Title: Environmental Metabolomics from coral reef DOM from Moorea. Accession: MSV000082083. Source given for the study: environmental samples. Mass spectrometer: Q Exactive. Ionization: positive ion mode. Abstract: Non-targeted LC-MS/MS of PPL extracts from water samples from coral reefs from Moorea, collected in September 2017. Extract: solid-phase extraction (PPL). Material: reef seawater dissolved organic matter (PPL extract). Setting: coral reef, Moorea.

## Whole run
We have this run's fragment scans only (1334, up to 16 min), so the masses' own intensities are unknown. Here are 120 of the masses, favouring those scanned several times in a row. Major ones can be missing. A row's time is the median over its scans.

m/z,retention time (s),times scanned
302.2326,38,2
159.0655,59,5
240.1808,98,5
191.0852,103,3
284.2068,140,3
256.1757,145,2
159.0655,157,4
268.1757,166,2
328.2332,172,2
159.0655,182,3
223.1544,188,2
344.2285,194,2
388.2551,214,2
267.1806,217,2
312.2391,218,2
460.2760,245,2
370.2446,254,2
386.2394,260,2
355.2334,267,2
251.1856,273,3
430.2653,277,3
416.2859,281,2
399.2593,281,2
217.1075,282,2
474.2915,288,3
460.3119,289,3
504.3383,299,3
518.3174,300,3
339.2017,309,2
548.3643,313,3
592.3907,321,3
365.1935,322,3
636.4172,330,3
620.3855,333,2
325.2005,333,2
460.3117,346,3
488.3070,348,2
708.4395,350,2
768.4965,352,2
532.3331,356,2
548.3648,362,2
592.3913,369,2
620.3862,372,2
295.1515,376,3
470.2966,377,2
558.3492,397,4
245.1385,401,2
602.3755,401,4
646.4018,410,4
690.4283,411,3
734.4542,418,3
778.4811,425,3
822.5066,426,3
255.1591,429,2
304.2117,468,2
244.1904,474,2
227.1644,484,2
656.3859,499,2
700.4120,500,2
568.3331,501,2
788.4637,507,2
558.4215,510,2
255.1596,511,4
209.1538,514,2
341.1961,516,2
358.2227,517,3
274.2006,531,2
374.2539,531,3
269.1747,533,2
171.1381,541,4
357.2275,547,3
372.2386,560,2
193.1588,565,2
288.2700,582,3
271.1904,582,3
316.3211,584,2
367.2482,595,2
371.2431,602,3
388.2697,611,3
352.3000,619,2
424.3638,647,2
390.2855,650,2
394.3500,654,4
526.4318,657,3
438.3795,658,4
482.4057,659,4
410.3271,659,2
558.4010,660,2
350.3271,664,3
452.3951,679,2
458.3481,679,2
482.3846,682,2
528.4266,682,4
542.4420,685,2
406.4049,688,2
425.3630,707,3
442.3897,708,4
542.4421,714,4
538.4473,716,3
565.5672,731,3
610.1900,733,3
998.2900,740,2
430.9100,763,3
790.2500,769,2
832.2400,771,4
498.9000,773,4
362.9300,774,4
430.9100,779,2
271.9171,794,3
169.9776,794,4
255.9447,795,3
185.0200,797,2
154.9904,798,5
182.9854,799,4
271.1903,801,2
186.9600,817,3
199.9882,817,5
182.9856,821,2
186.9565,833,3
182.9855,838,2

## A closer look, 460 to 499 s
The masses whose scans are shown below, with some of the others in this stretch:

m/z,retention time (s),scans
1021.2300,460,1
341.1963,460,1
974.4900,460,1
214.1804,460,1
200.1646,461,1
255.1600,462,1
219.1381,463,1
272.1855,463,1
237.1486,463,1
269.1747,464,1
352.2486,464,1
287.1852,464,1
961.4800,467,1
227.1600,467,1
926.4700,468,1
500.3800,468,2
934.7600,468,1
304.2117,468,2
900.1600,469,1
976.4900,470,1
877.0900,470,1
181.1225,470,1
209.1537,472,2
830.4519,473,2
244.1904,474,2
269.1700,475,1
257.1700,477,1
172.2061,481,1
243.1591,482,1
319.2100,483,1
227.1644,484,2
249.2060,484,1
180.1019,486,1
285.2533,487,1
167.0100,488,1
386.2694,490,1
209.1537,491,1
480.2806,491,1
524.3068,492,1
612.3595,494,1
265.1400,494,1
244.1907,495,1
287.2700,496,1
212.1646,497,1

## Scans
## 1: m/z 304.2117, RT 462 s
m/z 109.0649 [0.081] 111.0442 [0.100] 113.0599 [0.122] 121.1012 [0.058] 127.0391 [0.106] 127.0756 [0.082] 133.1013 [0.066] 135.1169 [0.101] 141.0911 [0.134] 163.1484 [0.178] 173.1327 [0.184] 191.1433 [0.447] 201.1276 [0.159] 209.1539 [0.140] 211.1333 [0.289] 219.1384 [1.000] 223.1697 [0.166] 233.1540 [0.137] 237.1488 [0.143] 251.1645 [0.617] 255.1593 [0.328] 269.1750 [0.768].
Tentative composition C15H30NO5+. Another ion of the same compound would help confirm this. Confidence 0.67.
Peaks: 109.0649 C7H9O+ | 111.0442 C6H7O2+ | 113.0599 C6H9O2+ | 121.1012 C9H13+ | 127.0391 C6H7O3+ | 127.0756 C7H11O2+ | 133.1013 C10H13+ | 135.1169 C10H15+ | 141.0911 C8H13O2+ | 163.1484 C12H19+ | 173.1327 C13H17+ | 191.1433 C13H19O+ | 201.1276 C14H17O+ | 209.1539 C13H21O2+ | 211.1333 C12H19O3+ | 219.1384 C14H19O2+ | 223.1697 C14H23O2+ | 233.1540 C15H21O2+ | 237.1488 C14H21O3+ | 251.1645 C15H23O3+ | 255.1593 C14H23O4+ | 269.1750 C15H25O4+

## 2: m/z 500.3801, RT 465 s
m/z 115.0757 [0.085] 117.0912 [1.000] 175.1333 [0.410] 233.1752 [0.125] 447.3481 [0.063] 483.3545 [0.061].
Likely PPG (8), CC(O)COC(C)COC(C)COC(C)COC(C)COC(C)COC(C)COC(C)CO (C24H50O9, [M+NH4]+). Confidence 0.77.
Peaks: 115.0757 C6H11O2+ | 117.0912 C6H13O2+ | 175.1333 C9H19O3+ | 233.1752 C12H25O4+ | 483.3545 C24H51O9+
Structure candidates for C24H50O9 [M+NH4]+, most likely first: PPG (8), CC(O)COC(C)COC(C)COC(C)COC(C)COC(C)COC(C)COC(C)CO, p=0.77 | OCCCOCCCOCCCOCCCOCCCOCCCOCCCOCCCO, p=0.05 | CC(O)COC(C)COC(C)COC(C)COCC(C)OCC(C)OCC(C)OCC(C)O, p=0.04 | something else, p=0.14

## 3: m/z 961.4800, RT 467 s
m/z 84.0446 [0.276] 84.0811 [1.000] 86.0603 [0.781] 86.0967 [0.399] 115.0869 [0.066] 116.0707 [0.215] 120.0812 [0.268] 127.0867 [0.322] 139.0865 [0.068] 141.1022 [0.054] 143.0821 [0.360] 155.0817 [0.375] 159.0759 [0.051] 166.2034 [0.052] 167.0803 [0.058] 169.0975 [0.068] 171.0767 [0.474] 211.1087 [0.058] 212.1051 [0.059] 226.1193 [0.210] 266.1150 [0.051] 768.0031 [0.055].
Low-mass fragments fit 171.0767 C7H11N2O3+, 169.0975 C8H13N2O2+, 159.0759 C6H11N2O3+, 155.0817 C7H11N2O2+, 143.0821 C6H11N2O2+, 141.1022 C7H13N2O+, 139.0865 C7H11N2O+, 127.0867 C6H11N2O+, 120.0812 C8H10N+, 116.0707 C5H10NO2+, 115.0869 C5H11N2O+, 86.0967 C5H12N+, 86.0603 C4H8NO+, 84.0811 C5H10N+, 84.0446 C4H6NO+.

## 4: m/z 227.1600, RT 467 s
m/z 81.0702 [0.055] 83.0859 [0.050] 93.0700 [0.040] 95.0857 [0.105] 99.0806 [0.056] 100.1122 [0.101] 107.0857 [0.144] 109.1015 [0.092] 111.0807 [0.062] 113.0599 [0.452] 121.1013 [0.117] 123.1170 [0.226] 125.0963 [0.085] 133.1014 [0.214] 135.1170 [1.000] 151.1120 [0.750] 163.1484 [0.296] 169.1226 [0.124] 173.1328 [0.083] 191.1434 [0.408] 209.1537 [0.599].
Unknown.

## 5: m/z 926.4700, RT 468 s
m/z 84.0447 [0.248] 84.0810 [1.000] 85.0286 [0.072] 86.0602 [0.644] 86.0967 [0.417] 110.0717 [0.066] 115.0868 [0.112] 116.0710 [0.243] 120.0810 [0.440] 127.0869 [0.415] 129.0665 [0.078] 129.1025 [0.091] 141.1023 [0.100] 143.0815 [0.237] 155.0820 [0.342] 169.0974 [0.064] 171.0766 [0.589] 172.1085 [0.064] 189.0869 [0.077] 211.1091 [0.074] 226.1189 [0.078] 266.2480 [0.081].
Low-mass fragments fit 171.0766 C7H11N2O3+, 169.0974 C8H13N2O2+, 155.0820 C7H11N2O2+, 143.0815 C6H11N2O2+, 141.1023 C7H13N2O+, 129.1025 C6H13N2O+, 129.0665 C5H9N2O2+, 127.0869 C6H11N2O+, 120.0810 C8H10N+, 116.0710 C5H10NO2+, 115.0868 C5H11N2O+, 86.0967 C5H12N+, 86.0602 C4H8NO+, 85.0286 C4H5O2+, 84.0810 C5H10N+, 84.0447 C4H6NO+.

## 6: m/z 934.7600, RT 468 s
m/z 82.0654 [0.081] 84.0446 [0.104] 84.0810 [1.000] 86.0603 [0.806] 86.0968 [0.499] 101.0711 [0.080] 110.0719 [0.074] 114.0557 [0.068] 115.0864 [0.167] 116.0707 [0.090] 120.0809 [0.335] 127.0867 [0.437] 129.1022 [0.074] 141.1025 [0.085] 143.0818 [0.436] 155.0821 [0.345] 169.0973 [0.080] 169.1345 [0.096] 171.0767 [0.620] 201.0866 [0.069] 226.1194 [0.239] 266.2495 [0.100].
Low-mass fragments fit 171.0767 C7H11N2O3+, 169.1345 C9H17N2O+, 169.0973 C8H13N2O2+, 155.0821 C7H11N2O2+, 143.0818 C6H11N2O2+, 141.1025 C7H13N2O+, 129.1022 C6H13N2O+, 127.0867 C6H11N2O+, 120.0809 C8H10N+, 116.0707 C5H10NO2+, 115.0864 C5H11N2O+, 114.0557 C5H8NO2+, 101.0711 C4H9N2O+, 86.0968 C5H12N+, 86.0603 C4H8NO+, 84.0810 C5H10N+, 84.0446 C4H6NO+, 82.0654 C5H8N+.

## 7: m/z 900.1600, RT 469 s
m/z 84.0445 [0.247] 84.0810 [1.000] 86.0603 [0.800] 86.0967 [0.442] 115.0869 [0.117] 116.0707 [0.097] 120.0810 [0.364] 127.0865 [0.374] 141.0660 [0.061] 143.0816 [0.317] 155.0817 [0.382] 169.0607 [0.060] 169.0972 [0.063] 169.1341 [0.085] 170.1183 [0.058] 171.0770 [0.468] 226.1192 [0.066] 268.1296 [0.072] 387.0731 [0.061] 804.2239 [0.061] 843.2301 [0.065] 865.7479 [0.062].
Low-mass fragments fit 171.0770 C7H11N2O3+, 170.1183 C9H16NO2+, 169.1341 C9H17N2O+, 169.0972 C8H13N2O2+, 169.0607 C7H9N2O3+, 155.0817 C7H11N2O2+, 143.0816 C6H11N2O2+, 141.0660 C6H9N2O2+, 120.0810 C8H10N+, 116.0707 C5H10NO2+, 115.0869 C5H11N2O+, 86.0967 C5H12N+, 86.0603 C4H8NO+, 84.0810 C5H10N+, 84.0445 C4H6NO+.

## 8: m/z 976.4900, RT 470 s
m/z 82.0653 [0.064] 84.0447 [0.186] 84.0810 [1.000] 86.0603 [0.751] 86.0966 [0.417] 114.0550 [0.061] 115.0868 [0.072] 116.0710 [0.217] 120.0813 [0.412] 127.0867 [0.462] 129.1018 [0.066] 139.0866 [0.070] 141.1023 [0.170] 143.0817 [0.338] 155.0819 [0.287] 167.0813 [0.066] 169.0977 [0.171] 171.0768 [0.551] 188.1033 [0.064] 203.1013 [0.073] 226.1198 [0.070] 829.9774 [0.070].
Low-mass fragments fit 171.0768 C7H11N2O3+, 169.0977 C8H13N2O2+, 155.0819 C7H11N2O2+, 143.0817 C6H11N2O2+, 141.1023 C7H13N2O+, 139.0866 C7H11N2O+, 127.0867 C6H11N2O+, 120.0813 C8H10N+, 116.0710 C5H10NO2+, 115.0868 C5H11N2O+, 114.0550 C5H8NO2+, 86.0966 C5H12N+, 86.0603 C4H8NO+, 84.0810 C5H10N+, 84.0447 C4H6NO+, 82.0653 C5H8N+.

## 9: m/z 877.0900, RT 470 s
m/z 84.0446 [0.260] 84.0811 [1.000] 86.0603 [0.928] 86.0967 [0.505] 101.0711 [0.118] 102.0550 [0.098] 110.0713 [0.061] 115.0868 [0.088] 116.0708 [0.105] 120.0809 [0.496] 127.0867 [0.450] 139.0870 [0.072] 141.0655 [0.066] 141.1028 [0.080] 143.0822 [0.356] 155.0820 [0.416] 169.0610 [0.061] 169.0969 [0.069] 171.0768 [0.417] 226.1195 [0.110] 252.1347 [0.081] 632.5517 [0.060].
Low-mass fragments fit 171.0768 C7H11N2O3+, 169.0610 C7H9N2O3+, 155.0820 C7H11N2O2+, 141.1028 C7H13N2O+, 141.0655 C6H9N2O2+, 139.0870 C7H11N2O+, 127.0867 C6H11N2O+, 120.0809 C8H10N+, 116.0708 C5H10NO2+, 115.0868 C5H11N2O+, 110.0713 C5H8N3+, 102.0550 C4H8NO2+, 101.0711 C4H9N2O+, 86.0967 C5H12N+, 86.0603 C4H8NO+, 84.0811 C5H10N+, 84.0446 C4H6NO+.

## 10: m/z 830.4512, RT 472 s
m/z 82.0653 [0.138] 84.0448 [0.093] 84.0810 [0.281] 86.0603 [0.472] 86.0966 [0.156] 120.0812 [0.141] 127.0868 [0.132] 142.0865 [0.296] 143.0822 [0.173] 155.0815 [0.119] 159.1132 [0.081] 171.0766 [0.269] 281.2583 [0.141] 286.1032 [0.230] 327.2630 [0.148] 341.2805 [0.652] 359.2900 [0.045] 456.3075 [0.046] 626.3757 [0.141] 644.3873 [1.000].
Low-mass fragments fit 171.0766 C7H11N2O3+, 159.1132 C7H15N2O2+, 155.0815 C7H11N2O2+, 142.0865 C7H12NO2+, 127.0868 C6H11N2O+, 120.0812 C8H10N+, 86.0966 C5H12N+, 86.0603 C4H8NO+, 84.0810 C5H10N+, 84.0448 C4H6NO+, 82.0653 C5H8N+.

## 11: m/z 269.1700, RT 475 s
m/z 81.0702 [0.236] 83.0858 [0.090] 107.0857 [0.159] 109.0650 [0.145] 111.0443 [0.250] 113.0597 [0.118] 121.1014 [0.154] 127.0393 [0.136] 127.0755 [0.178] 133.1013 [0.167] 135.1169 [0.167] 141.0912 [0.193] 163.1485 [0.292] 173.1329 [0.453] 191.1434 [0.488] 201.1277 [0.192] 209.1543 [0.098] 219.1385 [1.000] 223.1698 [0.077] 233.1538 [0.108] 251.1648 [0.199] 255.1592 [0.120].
Low-mass fragments fit 163.1485 C12H19+, 135.1169 C10H15+, 133.1013 C10H13+, 121.1014 C9H13+, 109.0650 C7H9O+, 107.0857 C8H11+, 83.0858 C6H11+, 81.0702 C6H9+.

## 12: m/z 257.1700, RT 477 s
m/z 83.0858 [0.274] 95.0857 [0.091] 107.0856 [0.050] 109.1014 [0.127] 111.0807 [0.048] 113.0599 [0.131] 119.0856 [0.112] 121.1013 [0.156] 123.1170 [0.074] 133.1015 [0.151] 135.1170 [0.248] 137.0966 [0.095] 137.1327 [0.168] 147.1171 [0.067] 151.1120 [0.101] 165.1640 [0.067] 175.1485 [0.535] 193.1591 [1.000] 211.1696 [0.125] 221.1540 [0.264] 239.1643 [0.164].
Low-mass fragments fit 165.1640 C12H21+, 151.1120 C10H15O+, 137.1327 C10H17+, 137.0966 C9H13O+, 135.1170 C10H15+, 123.1170 C9H15+, 121.1013 C9H13+, 109.1014 C8H13+, 107.0856 C8H11+, 95.0857 C7H11+, 83.0858 C6H11+.

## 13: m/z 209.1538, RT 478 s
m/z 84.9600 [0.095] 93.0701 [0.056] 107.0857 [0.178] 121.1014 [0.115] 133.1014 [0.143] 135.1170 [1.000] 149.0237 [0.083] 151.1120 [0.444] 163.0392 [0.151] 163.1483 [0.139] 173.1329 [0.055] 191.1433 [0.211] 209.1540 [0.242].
Composition C13H21O2+; not identified further. Confidence 1.00.
Peaks: 93.0701 C7H9+ | 107.0857 C8H11+ | 121.1014 C9H13+ | 133.1014 C10H13+ | 135.1170 C10H15+ | 151.1120 C10H15O+ | 163.1483 C12H19+ | 173.1329 C13H17+ | 191.1433 C13H19O+ | 209.1540 precursor

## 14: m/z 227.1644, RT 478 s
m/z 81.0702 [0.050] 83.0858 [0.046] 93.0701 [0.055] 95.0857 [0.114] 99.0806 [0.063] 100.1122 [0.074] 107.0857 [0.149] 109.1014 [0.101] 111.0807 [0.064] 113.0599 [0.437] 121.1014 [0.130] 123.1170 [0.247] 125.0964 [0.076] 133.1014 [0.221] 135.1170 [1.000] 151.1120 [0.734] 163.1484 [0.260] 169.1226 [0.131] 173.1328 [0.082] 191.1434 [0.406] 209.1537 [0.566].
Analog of Loliolide (CC1(C)CC(O)CC2(C)OC(=O)C=C12); mass difference +30.0470, +C2H6. 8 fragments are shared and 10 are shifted. Formula C13H22O3, [M+H]+. The formula is firmer than the structure.
Peaks: 81.0702 C6H9+ | 93.0701 C7H9+ | 95.0857 C7H11+ | 107.0857 C8H11+ | 109.1014 C8H13+ | 113.0599 C6H9O2+ | 121.1014 C9H13+ | 123.1170 C9H15+ | 125.0964 C8H13O+ | 133.1014 C10H13+ | 135.1170 C10H15+ | 151.1120 C10H15O+ | 163.1484 C12H19+ | 169.1226 C10H17O2+ | 173.1328 C13H17+ | 191.1434 C13H19O+ | 209.1537 C13H21O2+

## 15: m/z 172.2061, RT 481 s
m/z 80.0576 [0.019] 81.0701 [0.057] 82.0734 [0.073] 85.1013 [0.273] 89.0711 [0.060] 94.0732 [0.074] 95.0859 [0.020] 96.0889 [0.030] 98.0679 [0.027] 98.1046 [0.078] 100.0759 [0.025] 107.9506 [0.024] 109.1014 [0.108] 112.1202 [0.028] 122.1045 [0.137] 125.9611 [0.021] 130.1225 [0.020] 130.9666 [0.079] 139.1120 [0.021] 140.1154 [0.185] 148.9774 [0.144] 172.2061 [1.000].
Composition C11H26N+; not identified further.

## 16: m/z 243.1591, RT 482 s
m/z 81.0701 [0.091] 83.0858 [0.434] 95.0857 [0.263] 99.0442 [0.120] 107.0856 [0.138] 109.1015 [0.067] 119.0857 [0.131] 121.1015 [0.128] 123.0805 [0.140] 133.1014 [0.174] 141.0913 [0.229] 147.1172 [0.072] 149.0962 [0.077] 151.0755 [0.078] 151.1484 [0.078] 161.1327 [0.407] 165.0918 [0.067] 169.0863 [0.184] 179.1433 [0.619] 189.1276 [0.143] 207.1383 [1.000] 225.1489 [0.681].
C13H23O4+; most likely C13H22O4 as [M+H]+. No structure assigned. Confidence 0.96.
Peaks: 81.0701 C6H9+ | 83.0858 C6H11+ | 95.0857 C7H11+ | 99.0442 C5H7O2+ | 107.0856 C8H11+ | 109.1015 C8H13+ | 119.0857 C9H11+ | 121.1015 C9H13+ | 123.0805 C8H11O+ | 133.1014 C10H13+ | 141.0913 C8H13O2+ | 147.1172 C11H15+ | 149.0962 C10H13O+ | 151.1484 C11H19+ | 161.1327 C12H17+ | 165.0918 C10H13O2+ | 169.0863 C9H13O3+ | 179.1433 C12H19O+ | 189.1276 C13H17O+ | 207.1383 C13H19O2+ | 225.1489 C13H21O3+

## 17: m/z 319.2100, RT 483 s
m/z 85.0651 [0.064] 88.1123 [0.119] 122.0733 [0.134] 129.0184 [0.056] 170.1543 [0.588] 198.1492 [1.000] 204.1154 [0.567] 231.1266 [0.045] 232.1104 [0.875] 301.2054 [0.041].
Low-mass fragments fit 170.1543 C10H20NO+, 88.1123 C5H14N+, 85.0651 C5H9O+.

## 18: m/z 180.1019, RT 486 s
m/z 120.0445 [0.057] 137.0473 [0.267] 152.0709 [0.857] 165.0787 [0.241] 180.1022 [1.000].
Tentatively ethyl 4-(methylamino)benzoate, CCOC(=O)c1ccc(NC)cc1 (C10H13NO2, [M+H]+). Confidence 0.54.
Peaks: 120.0445 C7H6NO+ | 137.0473 C7H7NO2+• | 152.0709 C8H10NO2+ | 165.0787 C9H11NO2+• | 180.1022 precursor
Structure candidates for C10H13NO2 [M+H]+, most likely first: ethyl 4-(methylamino)benzoate, CCOC(=O)c1ccc(NC)cc1, p=0.54 | something else, p=0.46

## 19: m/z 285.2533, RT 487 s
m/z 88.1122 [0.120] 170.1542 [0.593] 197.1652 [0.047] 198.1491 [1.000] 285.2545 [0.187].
Tentatively N,N'-dipentylhexanediamide, CCCCCNC(=O)CCCCC(=O)NCCCCC (C16H32N2O2, [M+H]+). Confidence 0.59.
Peaks: 88.1122 C5H14N+ | 170.1542 C10H20NO+ | 197.1652 C11H21N2O+ | 198.1491 C11H20NO2+ | 285.2545 precursor
Structure candidates for C16H32N2O2 [M+H]+, most likely first: N,N'-dipentylhexanediamide, CCCCCNC(=O)CCCCC(=O)NCCCCC, p=0.59 | N,N'-bis(3-methylbutyl)hexanediamide, CC(C)CCNC(=O)CCCCC(=O)NCCC(C)C, p=0.06 | something else, p=0.35

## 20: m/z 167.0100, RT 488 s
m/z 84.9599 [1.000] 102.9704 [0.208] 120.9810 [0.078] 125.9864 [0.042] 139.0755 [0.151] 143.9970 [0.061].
Reads as calcium adduct ion (CaC3H8N2O2Na+). Confidence 0.86.

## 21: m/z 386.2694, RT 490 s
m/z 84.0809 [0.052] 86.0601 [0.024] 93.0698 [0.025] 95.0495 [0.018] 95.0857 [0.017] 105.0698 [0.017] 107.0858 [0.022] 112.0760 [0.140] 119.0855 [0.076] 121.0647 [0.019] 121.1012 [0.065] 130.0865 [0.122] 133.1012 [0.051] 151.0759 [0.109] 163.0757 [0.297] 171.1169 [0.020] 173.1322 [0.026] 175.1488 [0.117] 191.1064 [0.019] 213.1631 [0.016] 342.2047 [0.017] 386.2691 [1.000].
C24H36NO3+; most likely C24H35NO3 as [M+H]+. No structure assigned. Confidence 0.80.
Peaks: 84.0809 C5H10N+ | 86.0601 C4H8NO+ | 93.0698 C7H9+ | 95.0495 C6H7O+ | 95.0857 C7H11+ | 105.0698 C8H9+ | 107.0858 C8H11+ | 112.0760 C6H10NO+ | 119.0855 C9H11+ | 121.0647 C8H9O+ | 121.1012 C9H13+ | 130.0865 C6H12NO2+ | 133.1012 C10H13+ | 151.0759 C9H11O2+ | 163.0757 C10H11O2+ | 171.1169 C13H15+ | 173.1322 C13H17+ | 175.1488 C13H19+ | 191.1064 C12H15O2+ | 213.1631 C16H21+ | 386.2691 precursor

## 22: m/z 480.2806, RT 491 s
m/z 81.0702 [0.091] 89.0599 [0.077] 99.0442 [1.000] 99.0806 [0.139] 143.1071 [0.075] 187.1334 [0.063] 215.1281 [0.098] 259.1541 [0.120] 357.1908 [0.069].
C22H42NO10+; most likely C22H38O10 as [M+NH4]+. No structure assigned. Confidence 0.99.
Peaks: 81.0702 C6H9+ | 89.0599 C4H9O2+ | 99.0442 C5H7O2+ | 99.0806 C6H11O+ | 143.1071 C8H15O2+ | 187.1334 C10H19O3+ | 215.1281 C11H19O4+ | 259.1541 C13H23O5+

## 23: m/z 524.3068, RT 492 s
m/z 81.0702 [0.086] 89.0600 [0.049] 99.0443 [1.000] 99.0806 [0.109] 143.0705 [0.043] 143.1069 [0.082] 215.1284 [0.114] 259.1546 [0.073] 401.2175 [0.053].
C24H46NO11+; most likely C24H42O11 as [M+NH4]+. No structure assigned. Confidence 0.94.
Peaks: 81.0702 C6H9+ | 89.0600 C4H9O2+ | 99.0443 C5H7O2+ | 99.0806 C6H11O+ | 143.0705 C7H11O3+ | 143.1069 C8H15O2+ | 215.1284 C11H19O4+ | 259.1546 C13H23O5+

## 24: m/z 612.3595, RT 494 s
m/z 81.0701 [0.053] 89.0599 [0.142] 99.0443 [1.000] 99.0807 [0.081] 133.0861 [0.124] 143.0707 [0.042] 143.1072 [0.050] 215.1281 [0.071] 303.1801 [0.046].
C28H54NO13+; most likely C28H50O13 as [M+NH4]+. No structure assigned. Confidence 0.97.
Peaks: 81.0701 C6H9+ | 89.0599 C4H9O2+ | 99.0443 C5H7O2+ | 99.0807 C6H11O+ | 133.0861 C6H13O3+ | 143.0707 C7H11O3+ | 143.1072 C8H15O2+ | 215.1281 C11H19O4+ | 303.1801 C15H27O6+

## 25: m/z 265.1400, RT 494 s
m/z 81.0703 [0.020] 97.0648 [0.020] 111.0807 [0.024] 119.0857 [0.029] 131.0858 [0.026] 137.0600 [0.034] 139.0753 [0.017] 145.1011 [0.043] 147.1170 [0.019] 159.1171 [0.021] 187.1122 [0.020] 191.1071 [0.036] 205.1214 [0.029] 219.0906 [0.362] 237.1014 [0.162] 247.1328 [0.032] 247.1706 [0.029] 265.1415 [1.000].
Low-mass fragments fit 111.0807 C7H11O+, 97.0648 C6H9O+, 81.0703 C6H9+.

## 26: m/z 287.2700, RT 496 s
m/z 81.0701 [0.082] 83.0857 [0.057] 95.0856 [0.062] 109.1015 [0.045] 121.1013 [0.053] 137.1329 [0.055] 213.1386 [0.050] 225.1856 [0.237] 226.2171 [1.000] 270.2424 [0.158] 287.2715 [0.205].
C16H35N2O2+; most likely C16H34N2O2 as [M+H]+. No structure assigned. Confidence 0.92.
Peaks: 81.0701 C6H9+ | 83.0857 C6H11+ | 95.0856 C7H11+ | 109.1015 C8H13+ | 121.1013 C9H13+ | 137.1329 C10H17+ | 226.2171 C14H28NO+ | 270.2424 C16H32NO2+ | 287.2715 precursor

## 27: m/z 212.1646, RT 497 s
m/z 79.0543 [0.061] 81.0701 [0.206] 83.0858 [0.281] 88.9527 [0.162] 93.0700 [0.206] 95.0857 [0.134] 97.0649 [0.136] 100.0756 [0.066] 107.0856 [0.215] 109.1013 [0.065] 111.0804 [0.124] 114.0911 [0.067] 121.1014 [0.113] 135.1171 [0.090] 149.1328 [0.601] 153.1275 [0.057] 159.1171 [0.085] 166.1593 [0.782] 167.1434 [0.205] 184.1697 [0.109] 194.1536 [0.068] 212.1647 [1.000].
Composition C12H22NO2+; not identified further. Confidence 1.00.
Peaks: 79.0543 C6H7+ | 81.0701 C6H9+ | 83.0858 C6H11+ | 93.0700 C7H9+ | 95.0857 C7H11+ | 97.0649 C6H9O+ | 100.0756 C5H10NO+ | 107.0856 C8H11+ | 109.1013 C8H13+ | 111.0804 C7H11O+ | 114.0911 C6H12NO+ | 121.1014 C9H13+ | 135.1171 C10H15+ | 149.1328 C11H17+ | 153.1275 C10H17O+ | 159.1171 C12H15+ | 166.1593 C11H20N+ | 167.1434 C11H19O+ | 184.1697 C11H22NO+ | 194.1536 C12H20NO+ | 212.1647 precursor

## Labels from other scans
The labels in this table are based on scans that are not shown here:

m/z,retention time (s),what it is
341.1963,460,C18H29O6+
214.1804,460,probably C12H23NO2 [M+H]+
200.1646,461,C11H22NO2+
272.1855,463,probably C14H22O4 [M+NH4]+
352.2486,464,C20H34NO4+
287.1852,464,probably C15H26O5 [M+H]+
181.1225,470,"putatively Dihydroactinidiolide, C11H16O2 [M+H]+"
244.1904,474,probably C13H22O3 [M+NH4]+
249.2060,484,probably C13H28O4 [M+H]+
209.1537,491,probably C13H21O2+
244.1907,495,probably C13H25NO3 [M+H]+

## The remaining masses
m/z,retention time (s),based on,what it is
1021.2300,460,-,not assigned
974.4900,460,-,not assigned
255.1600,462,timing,probably [M+H]+ of the molecule that gives 272.1855 (C14H22O4)
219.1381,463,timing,probably [M+H-2H2O]+ of the molecule that gives 272.1855 (C14H22O4)
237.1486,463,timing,probably [M+H-H2O]+ of the molecule that gives 272.1855 (C14H22O4)
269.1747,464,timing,probably [M+H-H2O]+ of the molecule that gives 287.1852 (C15H26O5)
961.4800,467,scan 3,not assigned
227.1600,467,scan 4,not assigned
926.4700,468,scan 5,not assigned
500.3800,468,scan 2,"likely PPG (8), C24H50O9 [M+NH4]+, usually a lab contaminant"
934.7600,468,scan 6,not assigned
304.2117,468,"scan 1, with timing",probably [M+NH4]+ of the molecule that gives 287.1852 (C15H26O5)
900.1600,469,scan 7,not assigned
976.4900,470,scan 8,not assigned
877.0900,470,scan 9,not assigned
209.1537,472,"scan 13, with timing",probably [M+H-H2O]+ of the molecule that gives 244.1904 (C13H22O3)
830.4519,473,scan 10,not assigned
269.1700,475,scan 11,not assigned
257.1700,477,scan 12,not assigned
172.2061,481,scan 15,probably C11H26N+
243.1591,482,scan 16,probably C13H22O4 [M+H]+
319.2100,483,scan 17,not assigned
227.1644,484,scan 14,probably C13H22O3 [M+H]+
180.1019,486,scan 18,"tentatively ethyl 4-(methylamino)benzoate, C10H13NO2 [M+H]+"
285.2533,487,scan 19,"tentatively N,N'-dipentylhexanediamide, C16H32N2O2 [M+H]+, usually a lab contaminant"
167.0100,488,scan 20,probably a calcium adduct ion
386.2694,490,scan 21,probably C24H35NO3 [M+H]+
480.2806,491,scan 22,"probably C22H38O10 [M+NH4]+, in a PEG-type series, so probably a contaminant"
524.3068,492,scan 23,"probably C24H42O11 [M+NH4]+, in a PEG-type series, so probably a contaminant"
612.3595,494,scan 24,"probably C28H50O13 [M+NH4]+, in a PEG-type series, so probably a contaminant"
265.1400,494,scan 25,not assigned
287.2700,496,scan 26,probably C16H34N2O2 [M+H]+
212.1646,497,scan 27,C12H22NO2+

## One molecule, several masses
- At 463 s, 4 masses probably come from one molecule, C14H22O4: 272.1855 [M+NH4]+, 255.1600 [M+H]+, 237.1486 [M+H-H2O]+ and 219.1381 [M+H-2H2O]+.
- At 464 s, 3 masses probably come from one molecule, C15H26O5: 287.1852 [M+H]+, 304.2117 [M+NH4]+ and 269.1747 [M+H-H2O]+.
- At 474 s, 2 masses probably come from one molecule, C13H22O3: 244.1904 [M+NH4]+ and 209.1537 [M+H-H2O]+.